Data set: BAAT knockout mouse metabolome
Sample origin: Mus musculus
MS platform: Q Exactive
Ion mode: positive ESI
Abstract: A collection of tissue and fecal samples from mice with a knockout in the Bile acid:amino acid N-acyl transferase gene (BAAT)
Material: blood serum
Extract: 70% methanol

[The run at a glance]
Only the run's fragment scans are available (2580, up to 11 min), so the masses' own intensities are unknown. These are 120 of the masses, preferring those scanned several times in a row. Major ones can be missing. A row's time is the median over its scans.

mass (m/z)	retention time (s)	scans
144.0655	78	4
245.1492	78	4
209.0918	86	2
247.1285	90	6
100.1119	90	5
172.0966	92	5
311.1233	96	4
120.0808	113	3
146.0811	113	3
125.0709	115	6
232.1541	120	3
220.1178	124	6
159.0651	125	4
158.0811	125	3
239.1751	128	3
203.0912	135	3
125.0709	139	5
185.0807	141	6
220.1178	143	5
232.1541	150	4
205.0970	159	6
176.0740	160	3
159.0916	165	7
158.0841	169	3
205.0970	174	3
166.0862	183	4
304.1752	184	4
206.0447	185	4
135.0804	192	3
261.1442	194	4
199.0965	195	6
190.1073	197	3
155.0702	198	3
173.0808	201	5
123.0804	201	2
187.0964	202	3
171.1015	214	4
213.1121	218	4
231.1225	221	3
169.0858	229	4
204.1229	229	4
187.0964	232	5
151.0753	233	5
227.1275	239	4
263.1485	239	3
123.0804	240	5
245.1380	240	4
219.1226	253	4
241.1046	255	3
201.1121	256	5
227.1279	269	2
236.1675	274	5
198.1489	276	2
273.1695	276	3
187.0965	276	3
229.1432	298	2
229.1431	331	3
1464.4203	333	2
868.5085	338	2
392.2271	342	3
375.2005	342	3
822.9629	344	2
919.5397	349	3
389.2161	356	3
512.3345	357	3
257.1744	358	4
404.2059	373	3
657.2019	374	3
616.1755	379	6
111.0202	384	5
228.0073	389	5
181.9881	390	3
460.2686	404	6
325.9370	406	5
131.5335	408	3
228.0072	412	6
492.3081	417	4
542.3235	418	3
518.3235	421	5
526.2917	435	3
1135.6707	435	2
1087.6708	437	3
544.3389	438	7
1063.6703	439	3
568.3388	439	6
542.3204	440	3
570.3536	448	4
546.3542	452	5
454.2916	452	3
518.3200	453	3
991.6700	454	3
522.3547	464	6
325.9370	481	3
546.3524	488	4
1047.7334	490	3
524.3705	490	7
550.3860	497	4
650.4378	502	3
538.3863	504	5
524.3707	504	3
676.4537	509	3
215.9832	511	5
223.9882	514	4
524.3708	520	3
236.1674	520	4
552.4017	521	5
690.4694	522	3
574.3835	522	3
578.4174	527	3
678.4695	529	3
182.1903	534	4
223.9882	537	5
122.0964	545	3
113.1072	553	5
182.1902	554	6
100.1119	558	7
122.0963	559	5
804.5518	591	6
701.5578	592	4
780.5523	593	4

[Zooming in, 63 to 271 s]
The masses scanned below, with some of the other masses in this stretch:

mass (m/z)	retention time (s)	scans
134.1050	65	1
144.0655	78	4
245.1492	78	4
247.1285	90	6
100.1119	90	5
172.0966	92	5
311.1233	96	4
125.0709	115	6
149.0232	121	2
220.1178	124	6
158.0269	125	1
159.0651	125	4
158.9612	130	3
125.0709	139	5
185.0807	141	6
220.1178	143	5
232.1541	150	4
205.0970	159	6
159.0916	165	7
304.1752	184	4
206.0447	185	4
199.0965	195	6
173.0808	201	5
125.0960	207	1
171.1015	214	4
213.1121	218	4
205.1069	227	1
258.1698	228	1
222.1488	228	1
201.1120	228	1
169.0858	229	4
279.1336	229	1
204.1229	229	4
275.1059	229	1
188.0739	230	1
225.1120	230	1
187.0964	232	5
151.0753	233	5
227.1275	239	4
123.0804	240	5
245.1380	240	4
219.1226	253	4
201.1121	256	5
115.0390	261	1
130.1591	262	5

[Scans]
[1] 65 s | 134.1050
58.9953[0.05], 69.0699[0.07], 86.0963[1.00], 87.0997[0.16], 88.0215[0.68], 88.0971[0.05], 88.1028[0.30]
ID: By mass alone: 86.0963 C5H12N+, 69.0699 C5H9+. Possible markers: 86.0963 (leucine or isoleucine immonium).

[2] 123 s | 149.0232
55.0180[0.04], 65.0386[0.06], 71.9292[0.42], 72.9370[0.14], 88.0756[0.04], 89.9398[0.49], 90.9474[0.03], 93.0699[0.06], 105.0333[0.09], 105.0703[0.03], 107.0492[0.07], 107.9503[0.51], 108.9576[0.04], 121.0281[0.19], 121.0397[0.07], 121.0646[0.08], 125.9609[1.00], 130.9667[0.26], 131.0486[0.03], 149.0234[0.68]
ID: Reads as inorganic or metal-containing ion. Estimated probability 0.80.

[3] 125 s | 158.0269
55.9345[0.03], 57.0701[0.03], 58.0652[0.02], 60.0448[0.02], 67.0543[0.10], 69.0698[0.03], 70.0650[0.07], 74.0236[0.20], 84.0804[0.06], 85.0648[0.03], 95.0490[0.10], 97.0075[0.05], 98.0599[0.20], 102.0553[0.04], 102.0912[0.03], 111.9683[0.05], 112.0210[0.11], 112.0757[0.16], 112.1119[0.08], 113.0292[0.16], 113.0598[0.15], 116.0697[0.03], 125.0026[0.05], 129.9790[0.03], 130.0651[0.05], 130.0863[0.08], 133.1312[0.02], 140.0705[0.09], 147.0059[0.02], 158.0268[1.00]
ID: Best ion formula, uncertain: C6H8NO2S+.

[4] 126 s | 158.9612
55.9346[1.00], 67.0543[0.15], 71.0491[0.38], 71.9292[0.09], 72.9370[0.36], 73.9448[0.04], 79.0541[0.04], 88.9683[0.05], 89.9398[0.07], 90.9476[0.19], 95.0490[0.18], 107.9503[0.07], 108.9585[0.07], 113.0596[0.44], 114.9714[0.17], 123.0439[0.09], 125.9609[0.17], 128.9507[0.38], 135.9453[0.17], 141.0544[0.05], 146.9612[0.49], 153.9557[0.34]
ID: Reads as inorganic or metal-containing ion. Estimated probability 0.80.

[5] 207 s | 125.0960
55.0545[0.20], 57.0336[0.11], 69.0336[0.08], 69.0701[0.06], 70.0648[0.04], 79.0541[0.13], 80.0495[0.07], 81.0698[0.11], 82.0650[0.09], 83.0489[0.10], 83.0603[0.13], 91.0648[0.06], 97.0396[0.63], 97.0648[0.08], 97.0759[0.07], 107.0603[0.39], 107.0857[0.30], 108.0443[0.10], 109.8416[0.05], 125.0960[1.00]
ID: Ion formula C8H13O+; adduct and structure open.

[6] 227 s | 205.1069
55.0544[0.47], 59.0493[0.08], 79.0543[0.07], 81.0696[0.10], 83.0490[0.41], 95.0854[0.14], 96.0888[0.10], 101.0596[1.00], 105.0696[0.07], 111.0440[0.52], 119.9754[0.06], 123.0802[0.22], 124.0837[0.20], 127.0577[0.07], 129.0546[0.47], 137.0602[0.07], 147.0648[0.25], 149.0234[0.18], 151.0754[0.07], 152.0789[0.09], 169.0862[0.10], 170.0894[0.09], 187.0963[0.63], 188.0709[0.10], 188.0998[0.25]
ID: Likely formula C9H16O5 ([M+H]+, ion C9H17O5+). Estimated probability 0.99.
Peak formulas, by exact mass:
m/z 55.0544 C4H7+
m/z 59.0493 C3H7O+
m/z 79.0543 C6H7+
m/z 81.0696 C6H9+
m/z 83.0490 C5H7O+
m/z 95.0854 C7H11+
m/z 101.0596 C5H9O2+
m/z 105.0696 C8H9+
m/z 111.0440 C6H7O2+
m/z 123.0802 C8H11O+
m/z 129.0546 C6H9O3+
m/z 137.0602 C8H9O2+
m/z 147.0648 C6H11O4+
m/z 151.0754 C9H11O2+
m/z 169.0862 C9H13O3+
m/z 187.0963 C9H15O4+

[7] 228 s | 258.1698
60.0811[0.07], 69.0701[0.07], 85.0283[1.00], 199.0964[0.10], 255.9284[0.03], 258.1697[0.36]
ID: acylcarnitine; CAR 6:1; C13H23NO4; [M+H]+.
Peak formulas, by exact mass:
m/z 60.0811 C3H10N+
m/z 69.0701 C5H9+
m/z 85.0283 C4H5O2+
m/z 199.0964 C10H15O4+
m/z 258.1697 precursor

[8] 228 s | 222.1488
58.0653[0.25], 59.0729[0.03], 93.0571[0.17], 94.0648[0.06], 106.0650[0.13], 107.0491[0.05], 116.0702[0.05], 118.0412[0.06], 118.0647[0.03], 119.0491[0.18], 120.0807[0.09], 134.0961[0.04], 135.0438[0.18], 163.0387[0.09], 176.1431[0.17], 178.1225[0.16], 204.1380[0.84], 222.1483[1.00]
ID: Ion formula C13H20NO2+; adduct and structure open. Estimated probability 1.00.
Peak formulas, by exact mass:
m/z 58.0653 C3H8N+
m/z 93.0571 C6H7N+•
m/z 94.0648 C6H8N+
m/z 106.0650 C7H8N+
m/z 107.0491 C7H7O+
m/z 116.0702 C5H10NO2+
m/z 119.0491 C8H7O+
m/z 120.0807 C8H10N+
m/z 134.0961 C9H12N+
m/z 135.0438 C8H7O2+
m/z 176.1431 C12H18N+
m/z 178.1225 C11H16NO+
m/z 204.1380 C13H18NO+
m/z 222.1483 precursor

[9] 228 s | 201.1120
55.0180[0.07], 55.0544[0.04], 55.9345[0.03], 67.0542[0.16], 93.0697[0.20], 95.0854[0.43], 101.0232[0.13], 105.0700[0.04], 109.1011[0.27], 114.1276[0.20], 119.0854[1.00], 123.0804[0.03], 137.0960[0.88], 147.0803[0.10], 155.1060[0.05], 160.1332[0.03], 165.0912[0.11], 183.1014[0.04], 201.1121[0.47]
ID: Ion formula C10H17O4+; adduct and structure open. Estimated probability 1.00.
Peak formulas, by exact mass:
m/z 55.0180 C3H3O+
m/z 55.0544 C4H7+
m/z 67.0542 C5H7+
m/z 93.0697 C7H9+
m/z 95.0854 C7H11+
m/z 101.0232 C4H5O3+
m/z 105.0700 C8H9+
m/z 109.1011 C8H13+
m/z 119.0854 C9H11+
m/z 137.0960 C9H13O+
m/z 147.0803 C10H11O+
m/z 155.1060 C9H15O2+
m/z 165.0912 C10H13O2+
m/z 201.1121 precursor

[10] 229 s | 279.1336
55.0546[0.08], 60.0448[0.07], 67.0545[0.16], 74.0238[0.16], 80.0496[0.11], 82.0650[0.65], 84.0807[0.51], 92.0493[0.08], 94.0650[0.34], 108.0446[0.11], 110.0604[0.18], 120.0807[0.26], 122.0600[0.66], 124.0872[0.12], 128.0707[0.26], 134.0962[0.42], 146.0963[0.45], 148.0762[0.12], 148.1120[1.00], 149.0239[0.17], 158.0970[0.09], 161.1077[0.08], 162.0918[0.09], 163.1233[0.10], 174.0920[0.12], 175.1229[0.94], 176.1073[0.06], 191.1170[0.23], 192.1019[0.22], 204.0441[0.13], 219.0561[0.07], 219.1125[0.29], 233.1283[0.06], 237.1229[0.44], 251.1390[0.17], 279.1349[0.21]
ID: Best ion formula, uncertain: C14H19N2O4+. Estimated probability 0.52.
Peak formulas, by exact mass:
m/z 55.0546 C4H7+
m/z 60.0448 C2H6NO+
m/z 67.0545 C5H7+
m/z 74.0238 C2H4NO2+
m/z 80.0496 C5H6N+
m/z 82.0650 C5H8N+
m/z 84.0807 C5H10N+
m/z 92.0493 C6H6N+
m/z 94.0650 C6H8N+
m/z 108.0446 C6H6NO+
m/z 110.0604 C6H8NO+
m/z 120.0807 C8H10N+
m/z 122.0600 C7H8NO+
m/z 128.0707 C6H10NO2+
m/z 134.0962 C9H12N+
m/z 146.0963 C10H12N+
m/z 148.0762 C9H10NO+
m/z 148.1120 C10H14N+
m/z 149.0239 C8H5O3+
m/z 158.0970 C11H12N+
m/z 161.1077 C10H13N2+
m/z 162.0918 C10H12NO+
m/z 163.1233 C10H15N2+
m/z 174.0920 C11H12NO+
m/z 175.1229 C11H15N2+
m/z 176.1073 C11H14NO+
m/z 191.1170 C11H15N2O+
m/z 192.1019 C11H14NO2+
m/z 219.1125 C12H15N2O2+
m/z 233.1283 C13H17N2O2+
m/z 237.1229 C12H17N2O3+
m/z 251.1390 C13H19N2O3+
m/z 279.1349 precursor

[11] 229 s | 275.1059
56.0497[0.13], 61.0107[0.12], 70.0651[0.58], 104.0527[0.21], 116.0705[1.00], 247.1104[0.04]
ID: Likely formula C11H18N2O4S ([M+H]+, ion C11H19N2O4S+). Estimated probability 1.00. Class: Carboxylic acids and derivatives.
Possible structures for C11H18N2O4S [M+H]+ (probability):
CSCCC(NC=O)C(=O)N1CCCC1C(=O)O (in silico), p=0.23
something else, p=0.77
Peak formulas, by exact mass:
m/z 56.0497 C3H6N+
m/z 61.0107 C2H5S+
m/z 70.0651 C4H8N+
m/z 104.0527 C4H10NS+
m/z 116.0705 C5H10NO2+
m/z 247.1104 C10H19N2O3S+

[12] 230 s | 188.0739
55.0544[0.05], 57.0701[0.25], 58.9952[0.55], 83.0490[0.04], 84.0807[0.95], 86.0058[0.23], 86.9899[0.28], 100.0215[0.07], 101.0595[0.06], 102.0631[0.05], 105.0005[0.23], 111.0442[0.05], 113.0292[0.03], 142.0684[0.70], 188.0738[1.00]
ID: Likely formula C8H13NO2S ([M+H]+, ion C8H14NO2S+). Estimated probability 0.90. Class: Carboxylic acids and derivatives.
Possible structures for C8H13NO2S [M+H]+ (probability):
2-butan-2-yl-4,5-dihydro-1,3-thiazole-4-carboxylic acid, CCC(C)C1=NC(C(=O)O)CS1, p=0.34
CCCCC1=NC(C(=O)O)CS1 (in silico), p=0.11
something else, p=0.55
Peak formulas, by exact mass:
m/z 55.0544 C4H7+
m/z 57.0701 C4H9+
m/z 58.9952 C2H3S+
m/z 84.0807 C5H10N+
m/z 86.0058 C3H4NS+
m/z 86.9899 C3H3OS+
m/z 100.0215 C4H6NS+
m/z 101.0595 C5H9O2+
m/z 105.0005 C3H5O2S+
m/z 111.0442 C6H7O2+
m/z 142.0684 C7H12NS+
m/z 188.0738 precursor

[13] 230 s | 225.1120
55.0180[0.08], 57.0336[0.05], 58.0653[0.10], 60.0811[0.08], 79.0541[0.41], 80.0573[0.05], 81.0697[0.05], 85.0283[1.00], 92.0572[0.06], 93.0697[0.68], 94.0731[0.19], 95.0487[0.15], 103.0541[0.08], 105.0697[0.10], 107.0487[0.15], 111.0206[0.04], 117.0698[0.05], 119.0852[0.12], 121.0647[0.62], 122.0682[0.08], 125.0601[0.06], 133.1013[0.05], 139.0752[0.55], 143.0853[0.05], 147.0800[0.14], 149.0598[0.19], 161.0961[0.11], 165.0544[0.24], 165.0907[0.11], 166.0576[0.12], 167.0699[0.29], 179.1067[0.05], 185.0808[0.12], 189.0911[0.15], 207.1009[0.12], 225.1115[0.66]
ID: Ion formula C12H17O4+; adduct and structure open. Estimated probability 0.99.
Peak formulas, by exact mass:
m/z 55.0180 C3H3O+
m/z 57.0336 C3H5O+
m/z 79.0541 C6H7+
m/z 81.0697 C6H9+
m/z 85.0283 C4H5O2+
m/z 93.0697 C7H9+
m/z 95.0487 C6H7O+
m/z 103.0541 C8H7+
m/z 105.0697 C8H9+
m/z 107.0487 C7H7O+
m/z 117.0698 C9H9+
m/z 119.0852 C9H11+
m/z 121.0647 C8H9O+
m/z 125.0601 C7H9O2+
m/z 133.1013 C10H13+
m/z 139.0752 C8H11O2+
m/z 143.0853 C11H11+
m/z 147.0800 C10H11O+
m/z 149.0598 C9H9O2+
m/z 161.0961 C11H13O+
m/z 165.0544 C9H9O3+
m/z 165.0907 C10H13O2+
m/z 167.0699 C9H11O3+
m/z 179.1067 C11H15O2+
m/z 185.0808 C9H13O4+
m/z 189.0911 C12H13O2+
m/z 207.1009 C12H15O3+
m/z 225.1115 precursor

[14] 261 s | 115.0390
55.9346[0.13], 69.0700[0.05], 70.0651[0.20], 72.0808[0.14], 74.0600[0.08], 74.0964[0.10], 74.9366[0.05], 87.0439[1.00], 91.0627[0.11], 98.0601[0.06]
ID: Neutral losses: CO to 87.0439. By mass alone: 87.0439 C4H7O2+.

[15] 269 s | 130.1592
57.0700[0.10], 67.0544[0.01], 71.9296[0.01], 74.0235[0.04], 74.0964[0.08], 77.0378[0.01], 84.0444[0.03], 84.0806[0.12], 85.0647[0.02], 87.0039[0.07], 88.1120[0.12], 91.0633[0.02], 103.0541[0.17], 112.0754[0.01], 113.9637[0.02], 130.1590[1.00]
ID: Best ion formula, uncertain: C8H20N+.

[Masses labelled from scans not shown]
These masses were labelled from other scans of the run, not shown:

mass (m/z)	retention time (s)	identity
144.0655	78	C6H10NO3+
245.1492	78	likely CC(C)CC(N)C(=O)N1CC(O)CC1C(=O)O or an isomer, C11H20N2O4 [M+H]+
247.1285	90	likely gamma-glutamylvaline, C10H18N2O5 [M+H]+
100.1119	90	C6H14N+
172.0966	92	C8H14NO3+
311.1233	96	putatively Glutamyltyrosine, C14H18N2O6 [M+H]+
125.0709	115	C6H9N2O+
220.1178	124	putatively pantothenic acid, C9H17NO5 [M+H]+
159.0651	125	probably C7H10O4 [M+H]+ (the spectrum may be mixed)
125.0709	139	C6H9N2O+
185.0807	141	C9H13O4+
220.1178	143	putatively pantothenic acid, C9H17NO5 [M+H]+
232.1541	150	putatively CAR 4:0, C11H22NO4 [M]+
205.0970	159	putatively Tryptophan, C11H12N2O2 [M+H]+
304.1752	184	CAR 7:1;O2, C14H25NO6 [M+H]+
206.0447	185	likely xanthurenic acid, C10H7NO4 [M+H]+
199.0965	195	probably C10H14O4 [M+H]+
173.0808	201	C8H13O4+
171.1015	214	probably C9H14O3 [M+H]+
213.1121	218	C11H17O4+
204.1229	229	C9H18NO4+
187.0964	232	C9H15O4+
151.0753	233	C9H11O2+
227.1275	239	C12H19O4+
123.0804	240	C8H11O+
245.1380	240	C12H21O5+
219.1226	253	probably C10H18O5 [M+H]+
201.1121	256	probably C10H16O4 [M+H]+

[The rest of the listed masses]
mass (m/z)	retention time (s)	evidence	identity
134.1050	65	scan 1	not assigned
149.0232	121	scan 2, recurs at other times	probably an inorganic or metal-containing ion (perhaps background, or a peak's tail)
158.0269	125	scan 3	tentatively C6H8NO2S+
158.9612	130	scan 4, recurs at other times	probably an inorganic or metal-containing ion (perhaps background, or a peak's tail)
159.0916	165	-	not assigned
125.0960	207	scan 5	probably C8H13O+
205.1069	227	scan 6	probably C9H16O5 [M+H]+
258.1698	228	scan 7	CAR 6:1, C13H23NO4 [M+H]+
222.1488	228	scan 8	C13H20NO2+
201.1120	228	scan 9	C10H17O4+
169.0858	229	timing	probably [M+H-2H2O]+ of the molecule that gives 205.1069 (C9H16O5)
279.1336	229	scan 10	tentatively C14H19N2O4+
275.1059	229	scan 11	probably C11H18N2O4S [M+H]+
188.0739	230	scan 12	probably C8H13NO2S [M+H]+
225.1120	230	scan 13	C12H17O4+
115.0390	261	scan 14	not assigned
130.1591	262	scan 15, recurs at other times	tentatively C8H20N+ (perhaps background, or a peak's tail)

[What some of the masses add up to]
- At 227 s, 2 masses probably come from one molecule, C9H16O5: 205.1069 [M+H]+ and 169.0858 [M+H-2H2O]+.